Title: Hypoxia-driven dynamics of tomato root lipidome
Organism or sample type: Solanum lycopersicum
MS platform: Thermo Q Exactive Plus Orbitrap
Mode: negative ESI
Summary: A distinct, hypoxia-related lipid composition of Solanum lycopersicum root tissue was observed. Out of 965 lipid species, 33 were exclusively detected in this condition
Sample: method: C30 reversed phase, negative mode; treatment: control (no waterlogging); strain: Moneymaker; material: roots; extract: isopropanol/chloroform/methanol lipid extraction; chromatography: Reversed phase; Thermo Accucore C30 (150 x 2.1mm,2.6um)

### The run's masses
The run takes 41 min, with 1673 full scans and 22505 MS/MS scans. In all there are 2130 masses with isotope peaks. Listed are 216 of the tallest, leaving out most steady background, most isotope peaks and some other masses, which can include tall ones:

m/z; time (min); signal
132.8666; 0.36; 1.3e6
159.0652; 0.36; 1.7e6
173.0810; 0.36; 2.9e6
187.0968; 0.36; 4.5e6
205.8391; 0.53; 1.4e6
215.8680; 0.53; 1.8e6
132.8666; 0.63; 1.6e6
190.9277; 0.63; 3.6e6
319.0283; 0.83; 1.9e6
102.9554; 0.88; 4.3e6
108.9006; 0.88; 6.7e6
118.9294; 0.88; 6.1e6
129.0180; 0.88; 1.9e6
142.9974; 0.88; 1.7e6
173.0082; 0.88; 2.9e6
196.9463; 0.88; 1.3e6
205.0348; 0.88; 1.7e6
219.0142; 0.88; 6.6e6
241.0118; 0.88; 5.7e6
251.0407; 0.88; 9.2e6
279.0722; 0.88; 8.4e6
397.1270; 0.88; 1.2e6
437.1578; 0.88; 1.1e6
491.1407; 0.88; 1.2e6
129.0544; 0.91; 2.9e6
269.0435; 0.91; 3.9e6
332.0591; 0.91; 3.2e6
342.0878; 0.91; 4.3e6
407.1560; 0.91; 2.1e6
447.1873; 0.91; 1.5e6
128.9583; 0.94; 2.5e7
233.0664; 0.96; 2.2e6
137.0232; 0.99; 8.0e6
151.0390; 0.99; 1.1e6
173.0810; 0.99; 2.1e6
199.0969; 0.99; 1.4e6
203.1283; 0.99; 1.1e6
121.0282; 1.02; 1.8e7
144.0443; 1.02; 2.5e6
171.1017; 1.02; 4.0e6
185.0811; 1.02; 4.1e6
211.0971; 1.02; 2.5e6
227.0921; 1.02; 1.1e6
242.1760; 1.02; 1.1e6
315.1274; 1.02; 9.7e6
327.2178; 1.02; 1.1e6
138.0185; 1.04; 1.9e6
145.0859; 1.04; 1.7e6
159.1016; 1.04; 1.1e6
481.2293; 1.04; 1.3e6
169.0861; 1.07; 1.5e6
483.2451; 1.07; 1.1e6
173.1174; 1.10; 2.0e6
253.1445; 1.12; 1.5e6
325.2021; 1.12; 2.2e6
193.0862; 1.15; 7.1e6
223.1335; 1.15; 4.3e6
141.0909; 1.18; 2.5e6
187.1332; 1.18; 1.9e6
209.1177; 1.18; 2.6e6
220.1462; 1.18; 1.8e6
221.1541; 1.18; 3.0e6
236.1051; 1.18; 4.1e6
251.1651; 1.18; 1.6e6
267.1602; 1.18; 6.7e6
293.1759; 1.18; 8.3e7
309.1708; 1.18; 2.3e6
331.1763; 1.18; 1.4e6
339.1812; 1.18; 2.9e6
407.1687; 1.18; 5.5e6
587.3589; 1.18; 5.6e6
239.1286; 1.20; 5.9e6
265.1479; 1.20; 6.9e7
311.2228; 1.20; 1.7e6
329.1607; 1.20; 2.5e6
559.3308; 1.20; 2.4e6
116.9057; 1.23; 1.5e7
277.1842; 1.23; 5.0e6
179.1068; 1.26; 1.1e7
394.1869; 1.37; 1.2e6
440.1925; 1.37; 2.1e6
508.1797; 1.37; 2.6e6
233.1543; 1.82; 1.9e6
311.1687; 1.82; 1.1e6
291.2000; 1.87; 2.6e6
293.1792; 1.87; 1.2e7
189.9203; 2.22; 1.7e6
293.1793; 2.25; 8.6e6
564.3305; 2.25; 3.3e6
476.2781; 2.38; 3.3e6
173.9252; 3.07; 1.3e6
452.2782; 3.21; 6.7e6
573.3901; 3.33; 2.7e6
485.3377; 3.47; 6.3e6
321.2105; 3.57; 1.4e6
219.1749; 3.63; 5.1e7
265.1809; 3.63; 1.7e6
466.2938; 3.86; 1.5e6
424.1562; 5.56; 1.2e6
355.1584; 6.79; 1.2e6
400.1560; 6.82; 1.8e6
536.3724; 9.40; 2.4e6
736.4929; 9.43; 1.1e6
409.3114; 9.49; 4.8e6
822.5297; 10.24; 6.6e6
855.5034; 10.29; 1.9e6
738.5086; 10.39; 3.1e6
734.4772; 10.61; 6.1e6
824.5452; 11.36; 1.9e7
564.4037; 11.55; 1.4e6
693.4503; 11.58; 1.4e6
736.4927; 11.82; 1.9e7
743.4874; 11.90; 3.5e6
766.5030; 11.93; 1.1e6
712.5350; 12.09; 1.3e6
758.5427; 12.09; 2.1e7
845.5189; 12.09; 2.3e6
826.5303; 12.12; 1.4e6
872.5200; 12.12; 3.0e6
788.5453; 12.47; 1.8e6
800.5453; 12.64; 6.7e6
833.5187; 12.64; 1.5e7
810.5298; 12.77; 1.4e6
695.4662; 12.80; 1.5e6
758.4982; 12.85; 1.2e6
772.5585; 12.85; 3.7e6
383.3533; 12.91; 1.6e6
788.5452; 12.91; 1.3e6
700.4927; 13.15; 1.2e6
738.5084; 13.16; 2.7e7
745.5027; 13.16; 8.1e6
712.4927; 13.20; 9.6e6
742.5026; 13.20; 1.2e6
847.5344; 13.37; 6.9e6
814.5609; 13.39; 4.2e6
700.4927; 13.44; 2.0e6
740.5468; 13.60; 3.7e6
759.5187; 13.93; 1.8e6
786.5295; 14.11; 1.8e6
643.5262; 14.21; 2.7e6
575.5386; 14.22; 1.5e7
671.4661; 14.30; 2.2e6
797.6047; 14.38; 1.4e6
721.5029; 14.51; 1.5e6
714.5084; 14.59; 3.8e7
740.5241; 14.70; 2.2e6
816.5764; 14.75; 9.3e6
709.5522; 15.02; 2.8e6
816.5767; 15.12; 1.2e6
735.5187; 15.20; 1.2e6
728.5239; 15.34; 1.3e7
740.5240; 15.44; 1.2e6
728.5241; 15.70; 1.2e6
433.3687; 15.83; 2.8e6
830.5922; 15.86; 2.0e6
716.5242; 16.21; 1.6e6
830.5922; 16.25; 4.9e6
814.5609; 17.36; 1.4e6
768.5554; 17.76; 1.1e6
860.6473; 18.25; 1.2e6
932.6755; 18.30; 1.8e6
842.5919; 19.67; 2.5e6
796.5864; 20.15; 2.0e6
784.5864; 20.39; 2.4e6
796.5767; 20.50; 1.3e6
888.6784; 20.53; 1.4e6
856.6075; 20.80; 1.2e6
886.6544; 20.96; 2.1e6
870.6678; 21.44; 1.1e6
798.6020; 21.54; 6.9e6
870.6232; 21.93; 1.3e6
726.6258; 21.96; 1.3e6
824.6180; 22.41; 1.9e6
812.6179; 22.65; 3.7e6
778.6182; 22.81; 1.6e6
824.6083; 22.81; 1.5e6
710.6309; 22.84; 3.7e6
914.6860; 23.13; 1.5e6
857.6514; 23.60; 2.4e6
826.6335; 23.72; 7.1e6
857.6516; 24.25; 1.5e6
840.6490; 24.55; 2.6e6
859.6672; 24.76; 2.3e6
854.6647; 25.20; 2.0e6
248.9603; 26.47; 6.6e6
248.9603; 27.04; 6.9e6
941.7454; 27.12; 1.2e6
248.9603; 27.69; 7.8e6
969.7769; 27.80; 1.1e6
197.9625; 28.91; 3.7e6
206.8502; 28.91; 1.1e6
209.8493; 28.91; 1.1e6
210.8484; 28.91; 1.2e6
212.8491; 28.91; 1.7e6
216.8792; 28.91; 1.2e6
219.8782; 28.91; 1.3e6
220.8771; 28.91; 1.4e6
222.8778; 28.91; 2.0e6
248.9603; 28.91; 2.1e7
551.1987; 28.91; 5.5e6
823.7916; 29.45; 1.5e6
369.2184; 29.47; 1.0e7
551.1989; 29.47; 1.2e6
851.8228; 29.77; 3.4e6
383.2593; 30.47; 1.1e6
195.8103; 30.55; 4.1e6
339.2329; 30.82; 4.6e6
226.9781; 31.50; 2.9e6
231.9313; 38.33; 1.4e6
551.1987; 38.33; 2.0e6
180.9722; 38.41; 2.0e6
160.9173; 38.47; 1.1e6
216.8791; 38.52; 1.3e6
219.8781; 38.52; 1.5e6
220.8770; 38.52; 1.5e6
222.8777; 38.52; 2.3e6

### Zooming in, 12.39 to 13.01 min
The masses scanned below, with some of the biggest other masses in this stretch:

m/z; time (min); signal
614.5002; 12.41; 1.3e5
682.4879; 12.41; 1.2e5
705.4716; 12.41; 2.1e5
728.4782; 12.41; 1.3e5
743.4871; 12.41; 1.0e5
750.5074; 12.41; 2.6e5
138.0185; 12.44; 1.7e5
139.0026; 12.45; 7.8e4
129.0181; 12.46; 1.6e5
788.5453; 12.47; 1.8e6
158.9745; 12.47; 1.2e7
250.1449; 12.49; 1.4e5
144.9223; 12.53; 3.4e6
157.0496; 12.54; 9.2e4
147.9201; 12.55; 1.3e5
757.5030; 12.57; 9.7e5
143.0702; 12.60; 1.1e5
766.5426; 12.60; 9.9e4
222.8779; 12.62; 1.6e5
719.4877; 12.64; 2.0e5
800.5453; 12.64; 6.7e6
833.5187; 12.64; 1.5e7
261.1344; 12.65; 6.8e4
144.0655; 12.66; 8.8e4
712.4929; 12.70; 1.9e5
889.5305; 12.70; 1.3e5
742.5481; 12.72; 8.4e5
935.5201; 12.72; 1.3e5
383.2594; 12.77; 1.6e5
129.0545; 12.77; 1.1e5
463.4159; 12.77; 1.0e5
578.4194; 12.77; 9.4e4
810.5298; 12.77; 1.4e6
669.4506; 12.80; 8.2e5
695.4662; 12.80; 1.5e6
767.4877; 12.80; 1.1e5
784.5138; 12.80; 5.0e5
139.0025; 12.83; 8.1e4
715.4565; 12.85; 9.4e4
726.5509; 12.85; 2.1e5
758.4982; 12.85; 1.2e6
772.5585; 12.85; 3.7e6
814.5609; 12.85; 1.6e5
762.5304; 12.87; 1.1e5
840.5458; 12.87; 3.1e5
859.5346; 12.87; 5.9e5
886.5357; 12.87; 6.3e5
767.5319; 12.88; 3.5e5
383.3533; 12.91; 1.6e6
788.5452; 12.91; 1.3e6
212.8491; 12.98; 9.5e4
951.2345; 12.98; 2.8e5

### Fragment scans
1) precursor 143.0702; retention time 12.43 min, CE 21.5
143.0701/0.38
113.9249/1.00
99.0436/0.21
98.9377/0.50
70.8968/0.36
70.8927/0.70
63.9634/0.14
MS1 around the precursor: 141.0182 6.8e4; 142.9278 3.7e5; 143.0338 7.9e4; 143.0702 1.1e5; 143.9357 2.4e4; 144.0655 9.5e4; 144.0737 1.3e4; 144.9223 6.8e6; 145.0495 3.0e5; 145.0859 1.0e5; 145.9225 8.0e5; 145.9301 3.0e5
Likely inorganic or metal-containing ion. A better scan would help confirm this. Estimated probability 0.78. The spectrum may be mixed.

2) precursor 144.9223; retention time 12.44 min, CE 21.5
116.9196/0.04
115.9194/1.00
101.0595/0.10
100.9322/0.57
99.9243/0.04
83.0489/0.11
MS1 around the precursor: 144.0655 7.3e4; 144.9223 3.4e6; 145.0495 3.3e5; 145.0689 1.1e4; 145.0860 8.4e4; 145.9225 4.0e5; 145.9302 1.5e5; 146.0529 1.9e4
Likely inorganic or metal-containing ion. Estimated probability 0.80.

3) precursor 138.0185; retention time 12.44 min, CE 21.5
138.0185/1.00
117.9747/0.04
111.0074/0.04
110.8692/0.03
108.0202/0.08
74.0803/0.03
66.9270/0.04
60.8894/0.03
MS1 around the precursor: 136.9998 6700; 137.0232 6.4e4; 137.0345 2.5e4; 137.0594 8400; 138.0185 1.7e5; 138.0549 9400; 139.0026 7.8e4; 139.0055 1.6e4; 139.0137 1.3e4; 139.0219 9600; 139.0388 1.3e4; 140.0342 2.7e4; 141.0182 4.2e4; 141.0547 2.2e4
Likely inorganic or metal-containing ion. A better scan would help confirm this. Estimated probability 0.78.

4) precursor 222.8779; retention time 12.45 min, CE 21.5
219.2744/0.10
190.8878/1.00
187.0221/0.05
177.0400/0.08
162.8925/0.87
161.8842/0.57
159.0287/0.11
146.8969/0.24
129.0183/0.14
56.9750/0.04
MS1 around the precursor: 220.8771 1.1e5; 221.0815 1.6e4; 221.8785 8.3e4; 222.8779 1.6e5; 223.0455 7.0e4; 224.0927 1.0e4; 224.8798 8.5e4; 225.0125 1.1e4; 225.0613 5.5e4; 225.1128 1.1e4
Likely inorganic or metal-containing ion. Estimated probability 0.80.

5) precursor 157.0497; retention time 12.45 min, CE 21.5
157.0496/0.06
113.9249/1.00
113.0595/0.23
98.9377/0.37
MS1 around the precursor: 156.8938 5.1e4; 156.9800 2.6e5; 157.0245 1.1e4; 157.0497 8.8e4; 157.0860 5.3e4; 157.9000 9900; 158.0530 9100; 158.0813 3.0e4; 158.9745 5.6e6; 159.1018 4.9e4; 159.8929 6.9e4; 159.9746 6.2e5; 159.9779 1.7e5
Likely inorganic or metal-containing ion. Estimated probability 0.80. The spectrum may be mixed.

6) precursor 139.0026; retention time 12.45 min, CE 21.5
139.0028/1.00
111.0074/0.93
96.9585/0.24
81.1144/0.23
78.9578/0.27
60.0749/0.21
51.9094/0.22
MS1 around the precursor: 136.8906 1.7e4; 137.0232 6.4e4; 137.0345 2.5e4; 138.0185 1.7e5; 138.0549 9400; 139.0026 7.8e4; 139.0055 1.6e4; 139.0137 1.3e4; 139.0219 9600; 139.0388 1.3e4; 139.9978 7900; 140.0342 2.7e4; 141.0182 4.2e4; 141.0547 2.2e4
Ion formula probably C6H3O4-.

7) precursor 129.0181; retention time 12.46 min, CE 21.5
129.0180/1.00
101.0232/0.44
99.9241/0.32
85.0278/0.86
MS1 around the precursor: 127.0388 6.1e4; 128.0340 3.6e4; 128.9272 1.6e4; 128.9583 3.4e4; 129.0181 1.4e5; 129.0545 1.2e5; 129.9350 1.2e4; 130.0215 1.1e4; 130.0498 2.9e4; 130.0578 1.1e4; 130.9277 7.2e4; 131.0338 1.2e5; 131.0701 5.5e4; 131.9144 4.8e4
Likely inorganic or metal-containing ion. A better scan would help confirm this. Estimated probability 0.78. The spectrum may be mixed.

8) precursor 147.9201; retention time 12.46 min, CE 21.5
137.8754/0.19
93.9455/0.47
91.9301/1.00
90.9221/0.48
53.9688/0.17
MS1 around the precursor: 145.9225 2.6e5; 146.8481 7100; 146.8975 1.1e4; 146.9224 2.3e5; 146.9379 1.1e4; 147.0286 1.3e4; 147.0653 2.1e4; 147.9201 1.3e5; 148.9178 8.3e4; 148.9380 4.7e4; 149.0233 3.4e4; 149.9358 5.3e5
Likely inorganic or metal-containing ion. Estimated probability 0.65.

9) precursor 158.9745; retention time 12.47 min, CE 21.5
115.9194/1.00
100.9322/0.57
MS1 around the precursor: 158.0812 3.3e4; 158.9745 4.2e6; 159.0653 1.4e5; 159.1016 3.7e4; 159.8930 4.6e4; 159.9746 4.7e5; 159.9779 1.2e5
Likely inorganic or metal-containing ion. Estimated probability 0.80.

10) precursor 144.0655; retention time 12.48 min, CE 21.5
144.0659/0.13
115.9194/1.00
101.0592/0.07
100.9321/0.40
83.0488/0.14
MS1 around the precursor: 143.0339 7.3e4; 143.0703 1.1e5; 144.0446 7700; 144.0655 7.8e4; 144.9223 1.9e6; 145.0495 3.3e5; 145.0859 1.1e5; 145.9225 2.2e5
Likely inorganic or metal-containing ion. Estimated probability 0.80.

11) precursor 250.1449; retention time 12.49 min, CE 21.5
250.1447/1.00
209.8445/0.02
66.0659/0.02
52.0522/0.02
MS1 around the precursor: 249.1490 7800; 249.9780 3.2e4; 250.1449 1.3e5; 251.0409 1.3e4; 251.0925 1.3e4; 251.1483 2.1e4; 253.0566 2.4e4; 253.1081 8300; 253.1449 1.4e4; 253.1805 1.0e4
Likely inorganic or metal-containing ion. A better scan would help confirm this. Estimated probability 0.78.

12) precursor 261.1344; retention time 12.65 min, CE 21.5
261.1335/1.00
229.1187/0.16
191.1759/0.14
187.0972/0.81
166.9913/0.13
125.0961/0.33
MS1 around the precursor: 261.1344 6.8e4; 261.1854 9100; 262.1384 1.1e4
Ion formula probably C12H21O6-. Estimated probability 0.87.
Assigned peaks: 187.0972 = C9H15O4-; 261.1335 = C12H21O6- precursor

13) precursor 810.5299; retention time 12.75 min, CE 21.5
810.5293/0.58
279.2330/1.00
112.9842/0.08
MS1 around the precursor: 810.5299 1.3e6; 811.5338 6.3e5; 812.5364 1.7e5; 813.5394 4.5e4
Probably PS 38:4, C44H78NO10P, as [M-H]-. Estimated probability 0.86.
Assigned peaks: 279.2330 = C18H31O2-; 810.5293 = C44H77NO10P- precursor

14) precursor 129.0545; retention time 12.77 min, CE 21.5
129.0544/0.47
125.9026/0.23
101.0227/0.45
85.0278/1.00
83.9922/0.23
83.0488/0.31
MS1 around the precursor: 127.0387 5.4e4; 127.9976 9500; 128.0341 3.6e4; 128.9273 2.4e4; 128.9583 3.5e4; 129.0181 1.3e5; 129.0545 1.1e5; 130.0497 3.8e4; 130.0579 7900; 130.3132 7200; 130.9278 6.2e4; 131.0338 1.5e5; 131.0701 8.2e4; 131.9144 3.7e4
Mass differences fit C2H4 to 101.0227, CH2O2 to 83.0488. The spectrum may be mixed.

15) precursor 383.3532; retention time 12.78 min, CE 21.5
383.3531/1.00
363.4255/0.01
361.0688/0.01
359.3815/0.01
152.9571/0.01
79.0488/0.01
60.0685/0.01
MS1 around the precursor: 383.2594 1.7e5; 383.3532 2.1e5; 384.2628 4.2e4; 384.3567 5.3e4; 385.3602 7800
Ion formula probably C24H47O3-. A better scan would help confirm this.

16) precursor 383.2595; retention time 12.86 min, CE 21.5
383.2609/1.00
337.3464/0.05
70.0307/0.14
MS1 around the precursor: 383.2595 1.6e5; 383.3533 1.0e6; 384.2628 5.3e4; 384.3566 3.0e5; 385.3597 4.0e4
Ion formula probably C25H35O3-. A better scan would help confirm this. The spectrum may be mixed.

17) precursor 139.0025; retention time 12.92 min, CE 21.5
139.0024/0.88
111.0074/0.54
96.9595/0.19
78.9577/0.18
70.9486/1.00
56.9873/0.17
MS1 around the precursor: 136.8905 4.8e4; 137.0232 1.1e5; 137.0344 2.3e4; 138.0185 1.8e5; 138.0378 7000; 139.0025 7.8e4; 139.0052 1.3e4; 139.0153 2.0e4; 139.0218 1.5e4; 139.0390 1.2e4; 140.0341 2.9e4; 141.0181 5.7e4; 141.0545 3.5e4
Likely inorganic or metal-containing ion. Estimated probability 0.65.

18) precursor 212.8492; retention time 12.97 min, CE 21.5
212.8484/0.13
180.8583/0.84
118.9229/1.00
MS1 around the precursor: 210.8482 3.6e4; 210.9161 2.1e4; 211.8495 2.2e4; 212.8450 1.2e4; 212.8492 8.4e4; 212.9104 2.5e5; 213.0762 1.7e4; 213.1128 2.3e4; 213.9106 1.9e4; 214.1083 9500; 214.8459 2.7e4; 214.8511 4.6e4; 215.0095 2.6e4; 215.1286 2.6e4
Likely inorganic or metal-containing ion. Estimated probability 0.80. The spectrum may be mixed.

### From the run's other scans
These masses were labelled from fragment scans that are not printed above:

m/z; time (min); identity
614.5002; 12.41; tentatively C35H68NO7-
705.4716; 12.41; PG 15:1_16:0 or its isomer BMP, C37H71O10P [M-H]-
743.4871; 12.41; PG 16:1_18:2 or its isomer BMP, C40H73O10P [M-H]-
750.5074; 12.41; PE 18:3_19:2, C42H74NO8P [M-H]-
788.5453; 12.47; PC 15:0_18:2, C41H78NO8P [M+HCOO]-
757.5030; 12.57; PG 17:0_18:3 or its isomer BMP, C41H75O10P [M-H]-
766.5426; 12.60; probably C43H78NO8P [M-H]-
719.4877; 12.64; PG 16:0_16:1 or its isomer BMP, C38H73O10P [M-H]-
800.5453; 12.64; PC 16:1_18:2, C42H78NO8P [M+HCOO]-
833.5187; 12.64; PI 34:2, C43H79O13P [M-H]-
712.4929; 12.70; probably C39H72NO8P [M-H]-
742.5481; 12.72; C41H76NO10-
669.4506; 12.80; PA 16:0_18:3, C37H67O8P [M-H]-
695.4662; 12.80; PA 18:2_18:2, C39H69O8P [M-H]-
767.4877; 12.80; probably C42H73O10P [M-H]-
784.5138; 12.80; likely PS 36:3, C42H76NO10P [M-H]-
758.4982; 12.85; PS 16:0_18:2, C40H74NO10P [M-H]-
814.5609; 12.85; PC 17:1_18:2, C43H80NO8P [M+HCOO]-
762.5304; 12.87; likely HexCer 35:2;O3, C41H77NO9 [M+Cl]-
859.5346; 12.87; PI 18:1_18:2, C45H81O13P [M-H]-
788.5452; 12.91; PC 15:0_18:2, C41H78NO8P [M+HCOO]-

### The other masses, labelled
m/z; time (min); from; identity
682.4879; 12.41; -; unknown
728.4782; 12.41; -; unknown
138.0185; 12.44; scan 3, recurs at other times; probably an inorganic or metal-containing ion (perhaps background, or a peak's tail)
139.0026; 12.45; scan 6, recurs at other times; tentatively C6H3O4- (perhaps background, or a peak's tail)
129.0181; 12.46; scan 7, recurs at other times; probably an inorganic or metal-containing ion (perhaps background, or a peak's tail)
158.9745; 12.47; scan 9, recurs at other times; probably an inorganic or metal-containing ion (perhaps background, or a peak's tail)
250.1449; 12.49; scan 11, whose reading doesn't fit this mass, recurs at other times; unknown (perhaps background, or a peak's tail)
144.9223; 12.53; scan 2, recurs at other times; probably an inorganic or metal-containing ion (perhaps background, or a peak's tail)
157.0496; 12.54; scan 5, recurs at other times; probably an inorganic or metal-containing ion (perhaps background, or a peak's tail)
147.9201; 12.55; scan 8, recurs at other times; probably an inorganic or metal-containing ion (perhaps background, or a peak's tail)
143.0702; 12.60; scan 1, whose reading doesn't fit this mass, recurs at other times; unknown (perhaps background, or a peak's tail)
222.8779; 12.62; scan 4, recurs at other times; probably an inorganic or metal-containing ion (perhaps background, or a peak's tail)
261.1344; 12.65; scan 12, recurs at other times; tentatively C12H21O6- (perhaps background, or a peak's tail)
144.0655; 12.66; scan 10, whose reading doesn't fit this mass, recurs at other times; unknown (perhaps background, or a peak's tail)
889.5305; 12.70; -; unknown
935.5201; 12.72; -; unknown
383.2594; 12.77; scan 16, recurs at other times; tentatively C25H35O3- (the spectrum may be mixed) (perhaps background, or a peak's tail)
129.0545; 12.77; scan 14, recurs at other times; unknown (perhaps background, or a peak's tail)
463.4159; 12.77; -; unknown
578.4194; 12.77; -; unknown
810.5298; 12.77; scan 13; likely PS 38:4, C44H78NO10P [M-H]-
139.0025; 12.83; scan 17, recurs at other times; probably an inorganic or metal-containing ion (perhaps background, or a peak's tail)
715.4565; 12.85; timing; probably [M+HCOO]- of the molecule that gives 669.4506 (PA 16:0_18:3)
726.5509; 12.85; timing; probably [M-H]- of the molecule that gives 762.5304 (likely HexCer 35:2;O3)
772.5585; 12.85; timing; probably [M+HCOO]- of the molecule that gives 762.5304 (likely HexCer 35:2;O3)
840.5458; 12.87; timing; probably [M+CF3COO]- of the molecule that gives 762.5304 (likely HexCer 35:2;O3)
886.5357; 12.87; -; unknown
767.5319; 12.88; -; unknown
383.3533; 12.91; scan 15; tentatively C24H47O3-
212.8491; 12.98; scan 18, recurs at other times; probably an inorganic or metal-containing ion (perhaps background, or a peak's tail)
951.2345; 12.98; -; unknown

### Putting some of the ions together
- At 12.80 min, 2 masses probably come from one molecule, PA 16:0_18:3 (C37H67O8P): 669.4506 [M-H]- and 715.4565 [M+HCOO]-.
- At 12.87 min, 4 masses probably come from one molecule, likely HexCer 35:2;O3 (C41H77NO9): 762.5304 [M+Cl]-, 726.5509 [M-H]-, 772.5585 [M+HCOO]- and 840.5458 [M+CF3COO]-.